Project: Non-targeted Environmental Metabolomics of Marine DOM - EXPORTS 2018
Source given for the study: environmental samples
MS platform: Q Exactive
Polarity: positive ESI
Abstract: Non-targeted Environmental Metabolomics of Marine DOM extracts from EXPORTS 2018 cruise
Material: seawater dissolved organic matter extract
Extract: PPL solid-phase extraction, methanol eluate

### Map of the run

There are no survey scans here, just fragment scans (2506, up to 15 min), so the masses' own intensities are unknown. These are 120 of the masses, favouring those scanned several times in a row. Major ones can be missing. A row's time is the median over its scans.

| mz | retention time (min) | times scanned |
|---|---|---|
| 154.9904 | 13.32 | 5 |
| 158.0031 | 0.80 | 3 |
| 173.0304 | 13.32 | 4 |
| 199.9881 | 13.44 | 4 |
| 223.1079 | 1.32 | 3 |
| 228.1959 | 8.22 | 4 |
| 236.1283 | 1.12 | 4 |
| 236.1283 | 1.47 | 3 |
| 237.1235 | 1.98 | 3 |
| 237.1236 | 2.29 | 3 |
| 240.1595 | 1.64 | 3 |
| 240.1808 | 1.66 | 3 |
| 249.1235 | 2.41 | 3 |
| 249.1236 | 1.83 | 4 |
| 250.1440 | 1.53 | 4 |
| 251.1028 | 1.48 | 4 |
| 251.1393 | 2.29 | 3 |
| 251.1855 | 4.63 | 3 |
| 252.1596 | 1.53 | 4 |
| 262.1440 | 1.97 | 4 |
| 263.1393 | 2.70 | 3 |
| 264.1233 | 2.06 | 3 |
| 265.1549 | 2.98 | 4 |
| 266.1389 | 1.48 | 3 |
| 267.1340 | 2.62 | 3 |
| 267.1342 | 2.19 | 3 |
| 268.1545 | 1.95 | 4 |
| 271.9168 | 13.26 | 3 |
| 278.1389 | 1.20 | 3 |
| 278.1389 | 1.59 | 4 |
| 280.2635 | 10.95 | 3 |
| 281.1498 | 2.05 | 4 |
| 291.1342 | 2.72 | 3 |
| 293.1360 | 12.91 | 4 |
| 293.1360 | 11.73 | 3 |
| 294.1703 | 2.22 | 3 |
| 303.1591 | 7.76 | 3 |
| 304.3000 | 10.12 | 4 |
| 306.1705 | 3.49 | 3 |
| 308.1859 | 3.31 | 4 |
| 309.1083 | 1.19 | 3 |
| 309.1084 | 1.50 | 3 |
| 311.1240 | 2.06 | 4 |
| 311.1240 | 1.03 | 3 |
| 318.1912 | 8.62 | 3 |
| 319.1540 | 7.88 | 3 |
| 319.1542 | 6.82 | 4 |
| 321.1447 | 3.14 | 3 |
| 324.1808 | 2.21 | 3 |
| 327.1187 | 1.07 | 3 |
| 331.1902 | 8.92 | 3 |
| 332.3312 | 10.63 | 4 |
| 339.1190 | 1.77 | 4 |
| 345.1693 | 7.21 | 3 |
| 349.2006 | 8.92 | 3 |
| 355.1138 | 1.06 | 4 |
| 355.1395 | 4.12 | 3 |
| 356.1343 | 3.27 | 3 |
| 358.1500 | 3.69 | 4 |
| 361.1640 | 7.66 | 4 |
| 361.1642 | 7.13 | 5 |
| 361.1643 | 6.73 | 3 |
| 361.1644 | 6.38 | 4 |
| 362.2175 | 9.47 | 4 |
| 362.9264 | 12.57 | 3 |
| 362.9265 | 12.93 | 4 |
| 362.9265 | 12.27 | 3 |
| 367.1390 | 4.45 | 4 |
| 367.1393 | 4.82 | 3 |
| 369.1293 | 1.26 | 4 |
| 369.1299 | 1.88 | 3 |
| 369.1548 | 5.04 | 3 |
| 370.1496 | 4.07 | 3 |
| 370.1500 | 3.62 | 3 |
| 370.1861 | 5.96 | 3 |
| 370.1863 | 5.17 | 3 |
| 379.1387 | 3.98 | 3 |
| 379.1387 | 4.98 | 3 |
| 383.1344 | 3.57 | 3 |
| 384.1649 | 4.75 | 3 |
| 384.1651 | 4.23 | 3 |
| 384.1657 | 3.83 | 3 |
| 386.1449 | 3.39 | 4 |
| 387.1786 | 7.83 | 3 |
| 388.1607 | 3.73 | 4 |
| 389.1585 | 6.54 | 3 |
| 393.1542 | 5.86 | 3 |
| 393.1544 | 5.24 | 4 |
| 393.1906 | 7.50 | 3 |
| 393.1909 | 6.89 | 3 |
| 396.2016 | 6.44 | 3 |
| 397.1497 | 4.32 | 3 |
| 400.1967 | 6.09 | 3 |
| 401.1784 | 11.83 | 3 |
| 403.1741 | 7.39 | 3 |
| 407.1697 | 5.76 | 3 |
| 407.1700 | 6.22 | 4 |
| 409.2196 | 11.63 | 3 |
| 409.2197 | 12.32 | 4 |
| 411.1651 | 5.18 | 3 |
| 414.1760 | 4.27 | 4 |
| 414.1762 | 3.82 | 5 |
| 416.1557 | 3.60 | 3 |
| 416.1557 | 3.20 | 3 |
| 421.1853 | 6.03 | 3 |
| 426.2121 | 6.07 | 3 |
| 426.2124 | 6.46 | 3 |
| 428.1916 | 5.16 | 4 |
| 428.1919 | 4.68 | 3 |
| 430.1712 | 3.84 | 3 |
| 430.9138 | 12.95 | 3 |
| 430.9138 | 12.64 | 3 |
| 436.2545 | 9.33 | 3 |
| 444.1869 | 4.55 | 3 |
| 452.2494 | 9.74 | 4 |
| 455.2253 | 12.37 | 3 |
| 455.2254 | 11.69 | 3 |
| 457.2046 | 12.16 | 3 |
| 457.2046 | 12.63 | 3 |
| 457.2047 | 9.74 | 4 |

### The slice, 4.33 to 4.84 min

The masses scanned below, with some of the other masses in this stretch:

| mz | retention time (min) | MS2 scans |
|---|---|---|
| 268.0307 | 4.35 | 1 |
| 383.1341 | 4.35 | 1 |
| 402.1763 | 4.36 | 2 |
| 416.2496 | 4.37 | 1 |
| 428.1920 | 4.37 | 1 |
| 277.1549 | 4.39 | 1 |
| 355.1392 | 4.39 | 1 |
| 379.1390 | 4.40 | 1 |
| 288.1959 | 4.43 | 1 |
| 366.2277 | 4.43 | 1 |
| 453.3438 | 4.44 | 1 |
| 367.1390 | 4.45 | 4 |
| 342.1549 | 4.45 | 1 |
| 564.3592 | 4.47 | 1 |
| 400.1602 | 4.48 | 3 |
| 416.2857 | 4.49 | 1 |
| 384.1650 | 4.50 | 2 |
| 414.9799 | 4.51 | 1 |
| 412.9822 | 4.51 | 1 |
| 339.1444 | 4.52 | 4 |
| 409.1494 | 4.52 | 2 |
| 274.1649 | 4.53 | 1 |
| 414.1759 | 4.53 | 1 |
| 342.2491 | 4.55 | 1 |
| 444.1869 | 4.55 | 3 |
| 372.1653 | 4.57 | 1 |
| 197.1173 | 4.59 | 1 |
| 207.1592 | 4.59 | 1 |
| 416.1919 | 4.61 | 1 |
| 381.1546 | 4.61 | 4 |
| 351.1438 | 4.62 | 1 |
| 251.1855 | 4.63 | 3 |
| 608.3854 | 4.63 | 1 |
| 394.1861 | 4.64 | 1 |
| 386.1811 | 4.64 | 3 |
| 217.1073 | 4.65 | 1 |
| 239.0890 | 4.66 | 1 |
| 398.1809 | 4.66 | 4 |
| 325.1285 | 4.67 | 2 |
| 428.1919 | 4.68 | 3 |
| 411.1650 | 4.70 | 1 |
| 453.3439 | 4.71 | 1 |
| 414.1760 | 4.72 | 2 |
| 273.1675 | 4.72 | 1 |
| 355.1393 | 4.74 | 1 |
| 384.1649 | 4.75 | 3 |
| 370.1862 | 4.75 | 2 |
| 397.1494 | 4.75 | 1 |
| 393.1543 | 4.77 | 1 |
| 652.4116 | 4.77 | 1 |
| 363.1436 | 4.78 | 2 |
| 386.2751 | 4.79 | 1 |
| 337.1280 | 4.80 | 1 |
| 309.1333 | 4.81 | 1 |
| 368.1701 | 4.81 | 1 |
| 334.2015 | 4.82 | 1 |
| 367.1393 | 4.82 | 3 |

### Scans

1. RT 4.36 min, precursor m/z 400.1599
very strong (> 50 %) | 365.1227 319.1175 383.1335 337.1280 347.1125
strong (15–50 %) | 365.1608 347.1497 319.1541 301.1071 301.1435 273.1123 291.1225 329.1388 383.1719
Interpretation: C18H26NO9+; most likely C18H22O9 as [M+NH4]+. No structure assigned. Confidence 0.99.
Assigned peaks:
- 383.1335: C18H23O9+ loss of NH3
- 365.1227: C18H21O8+ loss of H2O + NH3
- 347.1125: C18H19O7+ loss of 2 H2O + NH3
- 337.1280: C17H21O7+ loss of CH5NO2
- 319.1175: C17H19O6+
- 301.1071: C17H17O5+
- 291.1225: C16H19O5+
- 273.1123: C16H17O4+

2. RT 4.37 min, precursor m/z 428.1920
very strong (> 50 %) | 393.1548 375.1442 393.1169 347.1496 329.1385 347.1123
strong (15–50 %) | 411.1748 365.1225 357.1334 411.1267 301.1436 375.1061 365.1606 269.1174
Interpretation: C20H30NO9+; most likely C20H26O9 as [M+NH4]+. No structure assigned. Confidence 0.97.
Assigned peaks:
- 393.1548: C20H25O8+ loss of H2O + NH3
- 375.1442: C20H23O7+ loss of 2 H2O + NH3
- 365.1606: C19H25O7+ loss of CH5NO2
- 365.1225: C18H21O8+
- 357.1334: C20H21O6+
- 347.1496: C19H23O6+
- 347.1123: C18H19O7+
- 329.1385: C19H21O5+
- 301.1436: C18H21O4+
- 269.1174: C17H17O3+

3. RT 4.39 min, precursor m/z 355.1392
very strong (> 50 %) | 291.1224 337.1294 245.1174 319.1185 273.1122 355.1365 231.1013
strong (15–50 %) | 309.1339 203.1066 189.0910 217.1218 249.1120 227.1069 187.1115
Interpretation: C17H23O8+; most likely C17H22O8 as [M+H]+. No structure assigned. Confidence 0.95.
Assigned peaks:
- 355.1365: C17H23O8+ (precursor)
- 319.1185: C17H19O6+ loss of 2 H2O
- 309.1339: C16H21O6+ loss of CH2O2
- 291.1224: C16H19O5+ loss of CH2O2 + H2O
- 273.1122: C16H17O4+
- 249.1120: C14H17O4+
- 245.1174: C15H17O3+
- 231.1013: C14H15O3+
- 227.1069: C15H15O2+
- 217.1218: C14H17O2+
- 203.1066: C13H15O2+
- 189.0910: C12H13O2+
- 187.1115: C13H15O+

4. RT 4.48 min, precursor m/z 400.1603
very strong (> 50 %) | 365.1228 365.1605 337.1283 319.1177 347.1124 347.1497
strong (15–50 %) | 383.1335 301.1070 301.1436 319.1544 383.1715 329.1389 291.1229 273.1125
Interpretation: C18H26NO9+; most likely C18H22O9 as [M+NH4]+. No structure assigned. Confidence 0.98.
Assigned peaks:
- 383.1335: C18H23O9+ loss of NH3
- 365.1228: C18H21O8+ loss of H2O + NH3
- 347.1124: C18H19O7+ loss of 2 H2O + NH3
- 337.1283: C17H21O7+ loss of CH5NO2
- 319.1177: C17H19O6+
- 301.1070: C17H17O5+
- 291.1229: C16H19O5+
- 273.1125: C16H17O4+

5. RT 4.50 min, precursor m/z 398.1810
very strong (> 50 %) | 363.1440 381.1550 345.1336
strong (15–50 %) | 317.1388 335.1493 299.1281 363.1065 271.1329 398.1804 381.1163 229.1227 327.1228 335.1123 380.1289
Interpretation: C19H28NO8+; most likely C19H24O8 as [M+NH4]+. No structure assigned. Confidence 0.97.
Assigned peaks:
- 398.1804: C19H28NO8+ (precursor)
- 381.1550: C19H25O8+ loss of NH3
- 363.1440: C19H23O7+ loss of H2O + NH3
- 345.1336: C19H21O6+ loss of 2 H2O + NH3
- 335.1493: C18H23O6+ loss of CH5NO2
- 335.1123: C17H19O7+
- 327.1228: C19H19O5+
- 317.1388: C18H21O5+
- 299.1281: C18H19O4+
- 271.1329: C17H19O3+
- 229.1227: C15H17O2+

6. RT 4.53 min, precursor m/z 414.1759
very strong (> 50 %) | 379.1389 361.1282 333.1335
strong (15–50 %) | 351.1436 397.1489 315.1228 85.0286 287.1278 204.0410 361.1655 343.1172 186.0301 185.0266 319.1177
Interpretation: The ion is C19H28NO9+. Confidence 1.00.
Assigned peaks:
- 397.1489: C19H25O9+ loss of NH3
- 379.1389: C19H23O8+ loss of H2O + NH3
- 361.1282: C19H21O7+ loss of 2 H2O + NH3
- 351.1436: C18H23O7+ loss of CH5NO2
- 343.1172: C19H19O6+
- 333.1335: C18H21O6+
- 319.1177: C17H19O6+
- 315.1228: C18H19O5+
- 287.1278: C17H19O4+
- 204.0410: C11H8O4+•
- 85.0286: C4H5O2+

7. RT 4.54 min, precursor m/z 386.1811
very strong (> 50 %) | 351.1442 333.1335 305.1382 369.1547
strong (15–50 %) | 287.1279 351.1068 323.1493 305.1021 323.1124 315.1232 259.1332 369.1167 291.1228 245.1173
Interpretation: C18H28NO8+; most likely C18H24O8 as [M+NH4]+. No structure assigned. Confidence 0.96.
Assigned peaks:
- 369.1547: C18H25O8+ loss of NH3
- 351.1442: C18H23O7+ loss of H2O + NH3
- 333.1335: C18H21O6+ loss of 2 H2O + NH3
- 323.1493: C17H23O6+ loss of CH5NO2
- 323.1124: C16H19O7+
- 315.1232: C18H19O5+
- 305.1382: C17H21O5+
- 305.1021: C16H17O6+
- 291.1228: C16H19O5+
- 287.1279: C17H19O4+
- 259.1332: C16H19O3+
- 245.1173: C15H17O3+

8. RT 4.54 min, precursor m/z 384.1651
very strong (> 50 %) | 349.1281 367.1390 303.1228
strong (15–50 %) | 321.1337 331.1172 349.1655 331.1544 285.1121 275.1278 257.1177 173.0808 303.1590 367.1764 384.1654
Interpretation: The ion is C18H26NO8+. Confidence 1.00.
Assigned peaks:
- 384.1654: C18H26NO8+ (precursor)
- 367.1390: C18H23O8+ loss of NH3
- 349.1281: C18H21O7+ loss of H2O + NH3
- 331.1172: C18H19O6+ loss of 2 H2O + NH3
- 321.1337: C17H21O6+ loss of CH5NO2
- 303.1228: C17H19O5+
- 285.1121: C17H17O4+
- 275.1278: C16H19O4+
- 257.1177: C16H17O3+
- 173.0808: C8H13O4+

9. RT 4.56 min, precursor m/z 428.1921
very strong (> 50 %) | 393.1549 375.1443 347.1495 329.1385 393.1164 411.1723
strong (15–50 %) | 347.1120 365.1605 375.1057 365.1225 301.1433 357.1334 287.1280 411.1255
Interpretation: C20H30NO9+; most likely C20H26O9 as [M+NH4]+. No structure assigned. Confidence 0.98.
Assigned peaks:
- 393.1549: C20H25O8+ loss of H2O + NH3
- 375.1443: C20H23O7+ loss of 2 H2O + NH3
- 365.1605: C19H25O7+ loss of CH5NO2
- 365.1225: C18H21O8+
- 357.1334: C20H21O6+
- 347.1495: C19H23O6+
- 347.1120: C18H19O7+
- 329.1385: C19H21O5+
- 301.1433: C18H21O4+
- 287.1280: C17H19O4+

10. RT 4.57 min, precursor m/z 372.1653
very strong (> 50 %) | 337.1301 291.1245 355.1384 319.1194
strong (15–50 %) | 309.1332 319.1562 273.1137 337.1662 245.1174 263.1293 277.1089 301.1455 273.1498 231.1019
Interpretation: The ion is C17H26NO8+. A better scan would help confirm this.

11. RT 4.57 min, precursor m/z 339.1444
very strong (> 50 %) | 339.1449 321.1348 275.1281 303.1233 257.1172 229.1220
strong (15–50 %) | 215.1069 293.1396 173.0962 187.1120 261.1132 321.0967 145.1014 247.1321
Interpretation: C17H23O7+; most likely C17H22O7 as [M+H]+. No structure assigned. Confidence 0.95.
Assigned peaks:
- 339.1449: C17H23O7+ (precursor)
- 303.1233: C17H19O5+ loss of 2 H2O
- 275.1281: C16H19O4+ loss of CH2O2 + H2O
- 261.1132: C15H17O4+ loss of C2H6O3
- 257.1172: C16H17O3+
- 247.1321: C15H19O3+ loss of C2H4O4
- 229.1220: C15H17O2+
- 215.1069: C14H15O2+
- 187.1120: C13H15O+
- 173.0962: C12H13O+
- 145.1014: C11H13+

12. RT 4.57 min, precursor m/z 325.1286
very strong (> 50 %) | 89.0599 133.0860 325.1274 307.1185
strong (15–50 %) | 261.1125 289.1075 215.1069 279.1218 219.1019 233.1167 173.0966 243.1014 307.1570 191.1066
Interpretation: The ion is C16H21O7+. Confidence 1.00.
Assigned peaks:
- 325.1274: C16H21O7+ (precursor)
- 307.1185: C16H19O6+ loss of H2O
- 289.1075: C16H17O5+ loss of 2 H2O
- 261.1125: C15H17O4+ loss of CH2O2 + H2O
- 243.1014: C15H15O3+
- 233.1167: C14H17O3+ loss of C2H4O4
- 219.1019: C13H15O3+
- 215.1069: C14H15O2+
- 191.1066: C12H15O2+
- 173.0966: C12H13O+
- 133.0860: C6H13O3+
- 89.0599: C4H9O2+

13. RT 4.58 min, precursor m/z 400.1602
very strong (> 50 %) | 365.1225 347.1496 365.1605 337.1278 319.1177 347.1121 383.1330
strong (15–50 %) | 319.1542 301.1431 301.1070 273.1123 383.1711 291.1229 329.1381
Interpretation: C18H26NO9+; most likely C18H22O9 as [M+NH4]+. No structure assigned. Confidence 0.98.
Assigned peaks:
- 383.1330: C18H23O9+ loss of NH3
- 365.1225: C18H21O8+ loss of H2O + NH3
- 347.1121: C18H19O7+ loss of 2 H2O + NH3
- 337.1278: C17H21O7+ loss of CH5NO2
- 319.1177: C17H19O6+
- 301.1070: C17H17O5+
- 291.1229: C16H19O5+
- 273.1123: C16H17O4+

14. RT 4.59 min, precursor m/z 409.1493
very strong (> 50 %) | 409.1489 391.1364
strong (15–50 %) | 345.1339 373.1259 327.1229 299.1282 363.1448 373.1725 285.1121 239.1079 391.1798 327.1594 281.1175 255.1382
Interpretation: The ion is C20H25O9+. Confidence 1.00.
Assigned peaks:
- 409.1489: C20H25O9+ (precursor)
- 363.1448: C19H23O7+ loss of CH2O2
- 345.1339: C19H21O6+ loss of CH2O2 + H2O
- 327.1229: C19H19O5+
- 299.1282: C18H19O4+
- 285.1121: C17H17O4+
- 281.1175: C18H17O3+
- 255.1382: C17H19O2+

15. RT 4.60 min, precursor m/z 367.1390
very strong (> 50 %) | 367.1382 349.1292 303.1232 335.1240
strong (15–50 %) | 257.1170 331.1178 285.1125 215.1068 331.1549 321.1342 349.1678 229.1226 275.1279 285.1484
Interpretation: C18H23O8+; most likely C18H22O8 as [M+H]+. No structure assigned. Confidence 0.96.
Assigned peaks:
- 367.1382: C18H23O8+ (precursor)
- 349.1292: C18H21O7+ loss of H2O
- 331.1178: C18H19O6+ loss of 2 H2O
- 321.1342: C17H21O6+ loss of CH2O2
- 303.1232: C17H19O5+ loss of CH2O2 + H2O
- 285.1125: C17H17O4+
- 275.1279: C16H19O4+ loss of C2H4O4
- 257.1170: C16H17O3+
- 229.1226: C15H17O2+
- 215.1068: C14H15O2+

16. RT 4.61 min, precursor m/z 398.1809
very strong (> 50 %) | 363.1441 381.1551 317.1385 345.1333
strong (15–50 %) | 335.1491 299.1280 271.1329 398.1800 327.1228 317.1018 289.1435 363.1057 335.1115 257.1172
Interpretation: C19H28NO8+; most likely C19H24O8 as [M+NH4]+. No structure assigned. Confidence 0.97.
Assigned peaks:
- 398.1800: C19H28NO8+ (precursor)
- 381.1551: C19H25O8+ loss of NH3
- 363.1441: C19H23O7+ loss of H2O + NH3
- 345.1333: C19H21O6+ loss of 2 H2O + NH3
- 335.1491: C18H23O6+ loss of CH5NO2
- 327.1228: C19H19O5+
- 317.1385: C18H21O5+
- 317.1018: C17H17O6+
- 299.1280: C18H19O4+
- 289.1435: C17H21O4+
- 271.1329: C17H19O3+
- 257.1172: C16H17O3+

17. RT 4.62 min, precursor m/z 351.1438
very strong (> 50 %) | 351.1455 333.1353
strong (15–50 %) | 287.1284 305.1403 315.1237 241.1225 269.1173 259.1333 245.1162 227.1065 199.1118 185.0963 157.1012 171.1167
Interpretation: C18H23O7+; most likely C18H22O7 as [M+H]+. No structure assigned. Confidence 0.89.
Assigned peaks:
- 351.1455: C18H23O7+ (precursor)
- 315.1237: C18H19O5+ loss of 2 H2O
- 287.1284: C17H19O4+ loss of CH2O2 + H2O
- 269.1173: C17H17O3+
- 259.1333: C16H19O3+ loss of C2H4O4
- 241.1225: C16H17O2+
- 227.1065: C15H15O2+
- 199.1118: C14H15O+
- 185.0963: C13H13O+
- 171.1167: C13H15+
- 157.1012: C12H13+

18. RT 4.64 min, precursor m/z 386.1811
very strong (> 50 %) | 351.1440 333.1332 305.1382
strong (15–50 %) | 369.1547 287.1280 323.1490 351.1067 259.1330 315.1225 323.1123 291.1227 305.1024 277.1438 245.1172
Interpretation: C18H28NO8+; most likely C18H24O8 as [M+NH4]+. No structure assigned. Confidence 0.97.
Assigned peaks:
- 369.1547: C18H25O8+ loss of NH3
- 351.1440: C18H23O7+ loss of H2O + NH3
- 333.1332: C18H21O6+ loss of 2 H2O + NH3
- 323.1490: C17H23O6+ loss of CH5NO2
- 323.1123: C16H19O7+
- 315.1225: C18H19O5+
- 305.1382: C17H21O5+
- 305.1024: C16H17O6+
- 291.1227: C16H19O5+
- 287.1280: C17H19O4+
- 277.1438: C16H21O4+
- 259.1330: C16H19O3+
- 245.1172: C15H17O3+

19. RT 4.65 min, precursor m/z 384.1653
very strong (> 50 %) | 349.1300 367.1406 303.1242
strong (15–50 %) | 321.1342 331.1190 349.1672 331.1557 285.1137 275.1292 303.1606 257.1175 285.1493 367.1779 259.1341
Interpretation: C18H26NO8+; most likely C18H22O8 as [M+NH4]+. No structure assigned.

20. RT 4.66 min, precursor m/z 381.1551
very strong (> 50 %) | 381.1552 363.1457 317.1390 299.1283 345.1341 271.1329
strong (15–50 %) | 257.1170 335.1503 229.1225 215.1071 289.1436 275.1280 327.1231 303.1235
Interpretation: C19H25O8+; most likely C19H24O8 as [M+H]+. No structure assigned. Confidence 0.94.
Assigned peaks:
- 381.1552: C19H25O8+ (precursor)
- 345.1341: C19H21O6+ loss of 2 H2O
- 327.1231: C19H19O5+ loss of 3 H2O
- 317.1390: C18H21O5+ loss of CH2O2 + H2O
- 303.1235: C17H19O5+ loss of C2H6O3
- 299.1283: C18H19O4+
- 289.1436: C17H21O4+ loss of C2H4O4
- 275.1280: C16H19O4+
- 271.1329: C17H19O3+
- 257.1170: C16H17O3+
- 229.1225: C15H17O2+
- 215.1071: C14H15O2+

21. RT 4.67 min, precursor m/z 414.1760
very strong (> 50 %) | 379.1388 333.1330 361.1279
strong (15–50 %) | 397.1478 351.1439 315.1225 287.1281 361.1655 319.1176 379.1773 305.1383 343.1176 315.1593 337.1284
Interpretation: C19H28NO9+; most likely C19H24O9 as [M+NH4]+. No structure assigned. Confidence 0.99.
Assigned peaks:
- 379.1388: C19H23O8+ loss of H2O + NH3
- 361.1279: C19H21O7+ loss of 2 H2O + NH3
- 351.1439: C18H23O7+ loss of CH5NO2
- 343.1176: C19H19O6+
- 337.1284: C17H21O7+ loss of C2H7NO2
- 333.1330: C18H21O6+
- 319.1176: C17H19O6+
- 315.1225: C18H19O5+
- 305.1383: C17H21O5+
- 287.1281: C17H19O4+

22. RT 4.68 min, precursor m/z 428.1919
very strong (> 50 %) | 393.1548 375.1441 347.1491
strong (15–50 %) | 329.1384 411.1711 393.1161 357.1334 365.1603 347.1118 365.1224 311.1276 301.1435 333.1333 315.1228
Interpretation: C20H30NO9+; most likely C20H26O9 as [M+NH4]+. No structure assigned. Confidence 0.99.
Assigned peaks:
- 393.1548: C20H25O8+ loss of H2O + NH3
- 375.1441: C20H23O7+ loss of 2 H2O + NH3
- 365.1603: C19H25O7+ loss of CH5NO2
- 365.1224: C18H21O8+
- 357.1334: C20H21O6+
- 347.1491: C19H23O6+
- 347.1118: C18H19O7+
- 333.1333: C18H21O6+
- 329.1384: C19H21O5+
- 315.1228: C18H19O5+
- 311.1276: C19H19O4+
- 301.1435: C18H21O4+

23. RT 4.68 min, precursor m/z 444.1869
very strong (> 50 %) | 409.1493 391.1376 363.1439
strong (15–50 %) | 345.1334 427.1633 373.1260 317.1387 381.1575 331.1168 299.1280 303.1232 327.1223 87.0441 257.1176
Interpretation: C20H30NO10+; most likely C20H26O10 as [M+NH4]+. No structure assigned. Confidence 0.97.
Assigned peaks:
- 409.1493: C20H25O9+ loss of H2O + NH3
- 363.1439: C19H23O7+
- 345.1334: C19H21O6+
- 331.1168: C18H19O6+
- 327.1223: C19H19O5+
- 317.1387: C18H21O5+
- 303.1232: C17H19O5+
- 299.1280: C18H19O4+
- 87.0441: C4H7O2+

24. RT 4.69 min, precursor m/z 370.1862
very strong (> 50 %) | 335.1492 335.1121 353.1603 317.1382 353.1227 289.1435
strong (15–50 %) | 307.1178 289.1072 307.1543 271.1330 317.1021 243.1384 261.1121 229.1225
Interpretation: C18H28NO7+; most likely C18H24O7 as [M+NH4]+. No structure assigned. Confidence 1.00.
Assigned peaks:
- 353.1603: C18H25O7+ loss of NH3
- 335.1492: C18H23O6+ loss of H2O + NH3
- 317.1382: C18H21O5+ loss of 2 H2O + NH3
- 307.1543: C17H23O5+ loss of CH5NO2
- 307.1178: C16H19O6+
- 289.1435: C17H21O4+
- 289.1072: C16H17O5+
- 271.1330: C17H19O3+
- 261.1121: C15H17O4+
- 243.1384: C16H19O2+
- 229.1225: C15H17O2+

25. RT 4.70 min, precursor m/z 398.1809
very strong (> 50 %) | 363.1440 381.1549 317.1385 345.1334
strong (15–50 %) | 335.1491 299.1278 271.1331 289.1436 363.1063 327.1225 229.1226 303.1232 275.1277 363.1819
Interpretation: C19H28NO8+; most likely C19H24O8 as [M+NH4]+. No structure assigned. Confidence 0.97.
Assigned peaks:
- 381.1549: C19H25O8+ loss of NH3
- 363.1440: C19H23O7+ loss of H2O + NH3
- 345.1334: C19H21O6+ loss of 2 H2O + NH3
- 335.1491: C18H23O6+ loss of CH5NO2
- 327.1225: C19H19O5+
- 317.1385: C18H21O5+
- 303.1232: C17H19O5+
- 299.1278: C18H19O4+
- 289.1436: C17H21O4+
- 275.1277: C16H19O4+
- 271.1331: C17H19O3+
- 229.1226: C15H17O2+

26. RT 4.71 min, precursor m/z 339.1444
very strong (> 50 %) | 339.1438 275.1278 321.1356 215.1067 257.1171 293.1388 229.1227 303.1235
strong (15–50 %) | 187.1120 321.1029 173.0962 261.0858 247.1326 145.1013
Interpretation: C17H23O7+; most likely C17H22O7 as [M+H]+. No structure assigned. Confidence 0.94.
Assigned peaks:
- 339.1438: C17H23O7+ (precursor)
- 303.1235: C17H19O5+ loss of 2 H2O
- 293.1388: C16H21O5+ loss of CH2O2
- 275.1278: C16H19O4+ loss of CH2O2 + H2O
- 257.1171: C16H17O3+
- 247.1326: C15H19O3+ loss of C2H4O4
- 229.1227: C15H17O2+
- 215.1067: C14H15O2+
- 187.1120: C13H15O+
- 173.0962: C12H13O+
- 145.1013: C11H13+

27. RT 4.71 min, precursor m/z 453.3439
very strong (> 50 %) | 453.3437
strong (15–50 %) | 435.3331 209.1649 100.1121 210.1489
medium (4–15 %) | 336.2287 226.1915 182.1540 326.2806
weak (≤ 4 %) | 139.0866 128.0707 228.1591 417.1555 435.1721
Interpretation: The ion is C24H45N4O4+. Confidence 1.00. Likely class: Lactams.
Assigned peaks:
- 453.3437: C24H45N4O4+ (precursor)
- 435.3331: C24H43N4O3+ loss of H2O
- 336.2287: C18H30N3O3+
- 326.2806: C18H36N3O2+
- 228.1591: C12H22NO3+
- 226.1915: C12H24N3O+
- 210.1489: C12H20NO2+
- 209.1649: C12H21N2O+
- 182.1540: C11H20NO+
- 139.0866: C7H11N2O+
- 128.0707: C6H10NO2+
- 100.1121: C6H14N+

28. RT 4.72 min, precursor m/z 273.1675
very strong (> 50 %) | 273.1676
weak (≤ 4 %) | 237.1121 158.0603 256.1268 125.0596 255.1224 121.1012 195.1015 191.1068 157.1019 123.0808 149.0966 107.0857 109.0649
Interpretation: The ion is C12H26NaO5+. Another ion of the same compound would help confirm this.

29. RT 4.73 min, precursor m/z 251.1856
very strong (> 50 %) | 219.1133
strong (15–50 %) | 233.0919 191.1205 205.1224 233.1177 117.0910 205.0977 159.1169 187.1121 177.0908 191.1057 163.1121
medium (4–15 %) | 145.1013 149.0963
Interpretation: The ion is C12H27O5+. A better scan would help confirm this. Much of the strong signal is not assigned to this ion.

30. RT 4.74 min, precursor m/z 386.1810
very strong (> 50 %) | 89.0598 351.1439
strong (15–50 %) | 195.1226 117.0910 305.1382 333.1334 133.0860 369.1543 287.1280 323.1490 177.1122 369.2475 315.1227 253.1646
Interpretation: C18H28NO8+; most likely C18H24O8 as [M+NH4]+. No structure assigned. Confidence 0.97.
Assigned peaks:
- 369.1543: C18H25O8+ loss of NH3
- 351.1439: C18H23O7+ loss of H2O + NH3
- 333.1334: C18H21O6+ loss of 2 H2O + NH3
- 323.1490: C17H23O6+ loss of CH5NO2
- 315.1227: C18H19O5+
- 305.1382: C17H21O5+
- 287.1280: C17H19O4+
- 195.1226: C8H19O5+
- 177.1122: C8H17O4+
- 133.0860: C6H13O3+
- 117.0910: C6H13O2+
- 89.0598: C4H9O2+

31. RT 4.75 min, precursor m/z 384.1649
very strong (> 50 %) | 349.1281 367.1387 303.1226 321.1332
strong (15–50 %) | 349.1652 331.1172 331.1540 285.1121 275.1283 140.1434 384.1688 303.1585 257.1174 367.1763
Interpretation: The ion is C18H26NO8+. Confidence 1.00.
Assigned peaks:
- 384.1688: C18H26NO8+ (precursor)
- 367.1387: C18H23O8+ loss of NH3
- 349.1281: C18H21O7+ loss of H2O + NH3
- 331.1172: C18H19O6+ loss of 2 H2O + NH3
- 321.1332: C17H21O6+ loss of CH5NO2
- 303.1226: C17H19O5+
- 285.1121: C17H17O4+
- 275.1283: C16H19O4+
- 257.1174: C16H17O3+

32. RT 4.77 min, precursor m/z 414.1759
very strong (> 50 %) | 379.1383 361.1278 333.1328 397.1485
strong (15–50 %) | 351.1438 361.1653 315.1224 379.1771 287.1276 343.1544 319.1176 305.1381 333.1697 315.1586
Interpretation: C19H28NO9+; most likely C19H24O9 as [M+NH4]+. No structure assigned. Confidence 0.98.
Assigned peaks:
- 397.1485: C19H25O9+ loss of NH3
- 379.1383: C19H23O8+ loss of H2O + NH3
- 361.1278: C19H21O7+ loss of 2 H2O + NH3
- 351.1438: C18H23O7+ loss of CH5NO2
- 333.1328: C18H21O6+
- 319.1176: C17H19O6+
- 315.1224: C18H19O5+
- 305.1381: C17H21O5+
- 287.1276: C17H19O4+

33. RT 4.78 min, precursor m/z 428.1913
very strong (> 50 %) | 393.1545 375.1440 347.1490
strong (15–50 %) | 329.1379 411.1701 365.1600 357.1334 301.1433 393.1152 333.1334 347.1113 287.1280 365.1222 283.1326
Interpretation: C20H30NO9+; most likely C20H26O9 as [M+NH4]+. No structure assigned. Confidence 0.98.
Assigned peaks:
- 393.1545: C20H25O8+ loss of H2O + NH3
- 375.1440: C20H23O7+ loss of 2 H2O + NH3
- 365.1600: C19H25O7+ loss of CH5NO2
- 365.1222: C18H21O8+
- 357.1334: C20H21O6+
- 347.1490: C19H23O6+
- 333.1334: C18H21O6+
- 329.1379: C19H21O5+
- 301.1433: C18H21O4+
- 287.1280: C17H19O4+
- 283.1326: C18H19O3+

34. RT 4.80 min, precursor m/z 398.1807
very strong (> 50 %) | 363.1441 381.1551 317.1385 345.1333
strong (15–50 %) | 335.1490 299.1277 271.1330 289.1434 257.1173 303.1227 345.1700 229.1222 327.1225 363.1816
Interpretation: C19H28NO8+; most likely C19H24O8 as [M+NH4]+. No structure assigned. Confidence 0.97.
Assigned peaks:
- 381.1551: C19H25O8+ loss of NH3
- 363.1441: C19H23O7+ loss of H2O + NH3
- 345.1333: C19H21O6+ loss of 2 H2O + NH3
- 335.1490: C18H23O6+ loss of CH5NO2
- 327.1225: C19H19O5+
- 317.1385: C18H21O5+
- 303.1227: C17H19O5+
- 299.1277: C18H19O4+
- 289.1434: C17H21O4+
- 271.1330: C17H19O3+
- 257.1173: C16H17O3+
- 229.1222: C15H17O2+

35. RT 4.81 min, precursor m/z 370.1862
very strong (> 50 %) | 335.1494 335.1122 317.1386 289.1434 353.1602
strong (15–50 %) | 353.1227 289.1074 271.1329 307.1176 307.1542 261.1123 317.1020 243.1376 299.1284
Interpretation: C18H28NO7+; most likely C18H24O7 as [M+NH4]+. No structure assigned. Confidence 1.00.
Assigned peaks:
- 353.1602: C18H25O7+ loss of NH3
- 335.1494: C18H23O6+ loss of H2O + NH3
- 317.1386: C18H21O5+ loss of 2 H2O + NH3
- 307.1542: C17H23O5+ loss of CH5NO2
- 307.1176: C16H19O6+
- 299.1284: C18H19O4+
- 289.1434: C17H21O4+
- 289.1074: C16H17O5+
- 271.1329: C17H19O3+
- 261.1123: C15H17O4+
- 243.1376: C16H19O2+

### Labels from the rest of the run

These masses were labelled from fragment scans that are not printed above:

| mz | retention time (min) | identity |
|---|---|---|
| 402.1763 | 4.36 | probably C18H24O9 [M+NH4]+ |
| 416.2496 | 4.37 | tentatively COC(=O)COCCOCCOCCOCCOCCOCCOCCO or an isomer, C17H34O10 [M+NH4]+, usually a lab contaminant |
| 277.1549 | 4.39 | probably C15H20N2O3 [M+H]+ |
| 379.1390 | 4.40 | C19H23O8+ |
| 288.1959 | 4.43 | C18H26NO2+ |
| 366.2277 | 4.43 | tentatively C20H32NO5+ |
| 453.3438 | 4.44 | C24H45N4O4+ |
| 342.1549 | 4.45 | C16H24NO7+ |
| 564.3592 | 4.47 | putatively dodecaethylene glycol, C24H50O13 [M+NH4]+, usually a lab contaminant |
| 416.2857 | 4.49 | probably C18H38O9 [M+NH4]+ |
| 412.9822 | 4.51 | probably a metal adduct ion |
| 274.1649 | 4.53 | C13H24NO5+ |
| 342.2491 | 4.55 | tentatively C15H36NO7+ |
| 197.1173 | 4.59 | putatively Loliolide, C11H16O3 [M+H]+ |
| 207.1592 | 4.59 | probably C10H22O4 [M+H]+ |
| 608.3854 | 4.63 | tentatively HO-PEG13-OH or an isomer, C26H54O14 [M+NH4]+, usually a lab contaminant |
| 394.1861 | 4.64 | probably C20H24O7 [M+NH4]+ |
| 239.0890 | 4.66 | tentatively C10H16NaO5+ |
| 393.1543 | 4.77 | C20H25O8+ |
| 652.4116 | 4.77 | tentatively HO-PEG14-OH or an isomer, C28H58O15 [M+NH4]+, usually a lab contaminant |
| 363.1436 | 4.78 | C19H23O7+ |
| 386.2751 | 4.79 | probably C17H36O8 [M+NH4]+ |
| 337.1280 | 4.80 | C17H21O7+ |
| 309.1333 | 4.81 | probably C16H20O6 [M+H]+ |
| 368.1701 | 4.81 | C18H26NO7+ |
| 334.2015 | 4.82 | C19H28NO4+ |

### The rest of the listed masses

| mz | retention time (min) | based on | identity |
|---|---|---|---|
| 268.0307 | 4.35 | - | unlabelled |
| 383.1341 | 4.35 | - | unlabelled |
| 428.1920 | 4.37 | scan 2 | probably C20H26O9 [M+NH4]+ |
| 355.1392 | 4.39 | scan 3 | probably C17H22O8 [M+H]+ |
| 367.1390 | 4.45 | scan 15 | probably C18H22O8 [M+H]+ |
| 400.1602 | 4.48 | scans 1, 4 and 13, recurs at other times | probably C18H22O9 [M+NH4]+ (perhaps background, or a peak's tail) |
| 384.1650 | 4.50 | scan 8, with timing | probably [M+NH4]+ of the molecule that gives 367.1390 (C18H22O8) |
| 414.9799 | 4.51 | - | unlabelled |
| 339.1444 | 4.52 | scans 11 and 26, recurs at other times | probably C17H22O7 [M+H]+ (perhaps background, or a peak's tail) |
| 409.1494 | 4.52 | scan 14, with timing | probably [M+H-H2O]+ of the molecule that gives 444.1869 (C20H26O10) |
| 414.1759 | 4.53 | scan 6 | C19H28NO9+ |
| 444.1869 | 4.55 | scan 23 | probably C20H26O10 [M+NH4]+ |
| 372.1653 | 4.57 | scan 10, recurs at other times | probably C17H26NO8+ (perhaps background, or a peak's tail) |
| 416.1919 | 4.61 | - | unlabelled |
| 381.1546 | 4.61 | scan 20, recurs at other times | probably C19H24O8 [M+H]+ (perhaps background, or a peak's tail) |
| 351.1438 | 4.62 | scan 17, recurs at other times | probably C18H22O7 [M+H]+ (perhaps background, or a peak's tail) |
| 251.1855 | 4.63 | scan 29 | probably C12H27O5+ (the spectrum may be mixed) |
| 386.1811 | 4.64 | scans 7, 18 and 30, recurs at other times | probably C18H24O8 [M+NH4]+ (perhaps background, or a peak's tail) |
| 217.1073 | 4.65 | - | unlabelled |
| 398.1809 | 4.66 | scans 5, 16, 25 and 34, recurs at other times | probably C19H24O8 [M+NH4]+ (perhaps background, or a peak's tail) |
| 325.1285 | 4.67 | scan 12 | C16H21O7+ |
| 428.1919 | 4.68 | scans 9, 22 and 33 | probably C20H26O9 [M+NH4]+ |
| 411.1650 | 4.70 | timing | probably [M+H]+ of the molecule that gives 428.1919 (C20H26O9) |
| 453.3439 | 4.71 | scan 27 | C24H45N4O4+ |
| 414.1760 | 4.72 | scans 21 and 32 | probably C19H24O9 [M+NH4]+ |
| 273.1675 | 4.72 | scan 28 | probably C12H26NaO5+ |
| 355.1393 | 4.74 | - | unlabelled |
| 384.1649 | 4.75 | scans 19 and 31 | probably C18H22O8 [M+NH4]+ |
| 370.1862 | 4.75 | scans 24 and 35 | probably C18H24O7 [M+NH4]+ |
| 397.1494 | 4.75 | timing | probably [M+H]+ of the molecule that gives 414.1760 (C19H24O9) |
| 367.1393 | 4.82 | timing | probably [M+H]+ of the molecule that gives 384.1649 (C18H22O8) |

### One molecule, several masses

- At 4.45 min, 2 masses probably come from one molecule, C18H22O8: 367.1390 [M+H]+ and 384.1650 [M+NH4]+.
- At 4.55 min, 2 masses probably come from one molecule, C20H26O10: 444.1869 [M+NH4]+ and 409.1494 [M+H-H2O]+.
- At 4.68 min, 2 masses probably come from one molecule, C20H26O9: 428.1919 [M+NH4]+ and 411.1650 [M+H]+.
- At 4.72 min, 2 masses probably come from one molecule, C19H24O9: 414.1760 [M+NH4]+ and 397.1494 [M+H]+.
- At 4.75 min, 2 masses probably come from one molecule, C18H22O8: 384.1649 [M+NH4]+ and 367.1393 [M+H]+.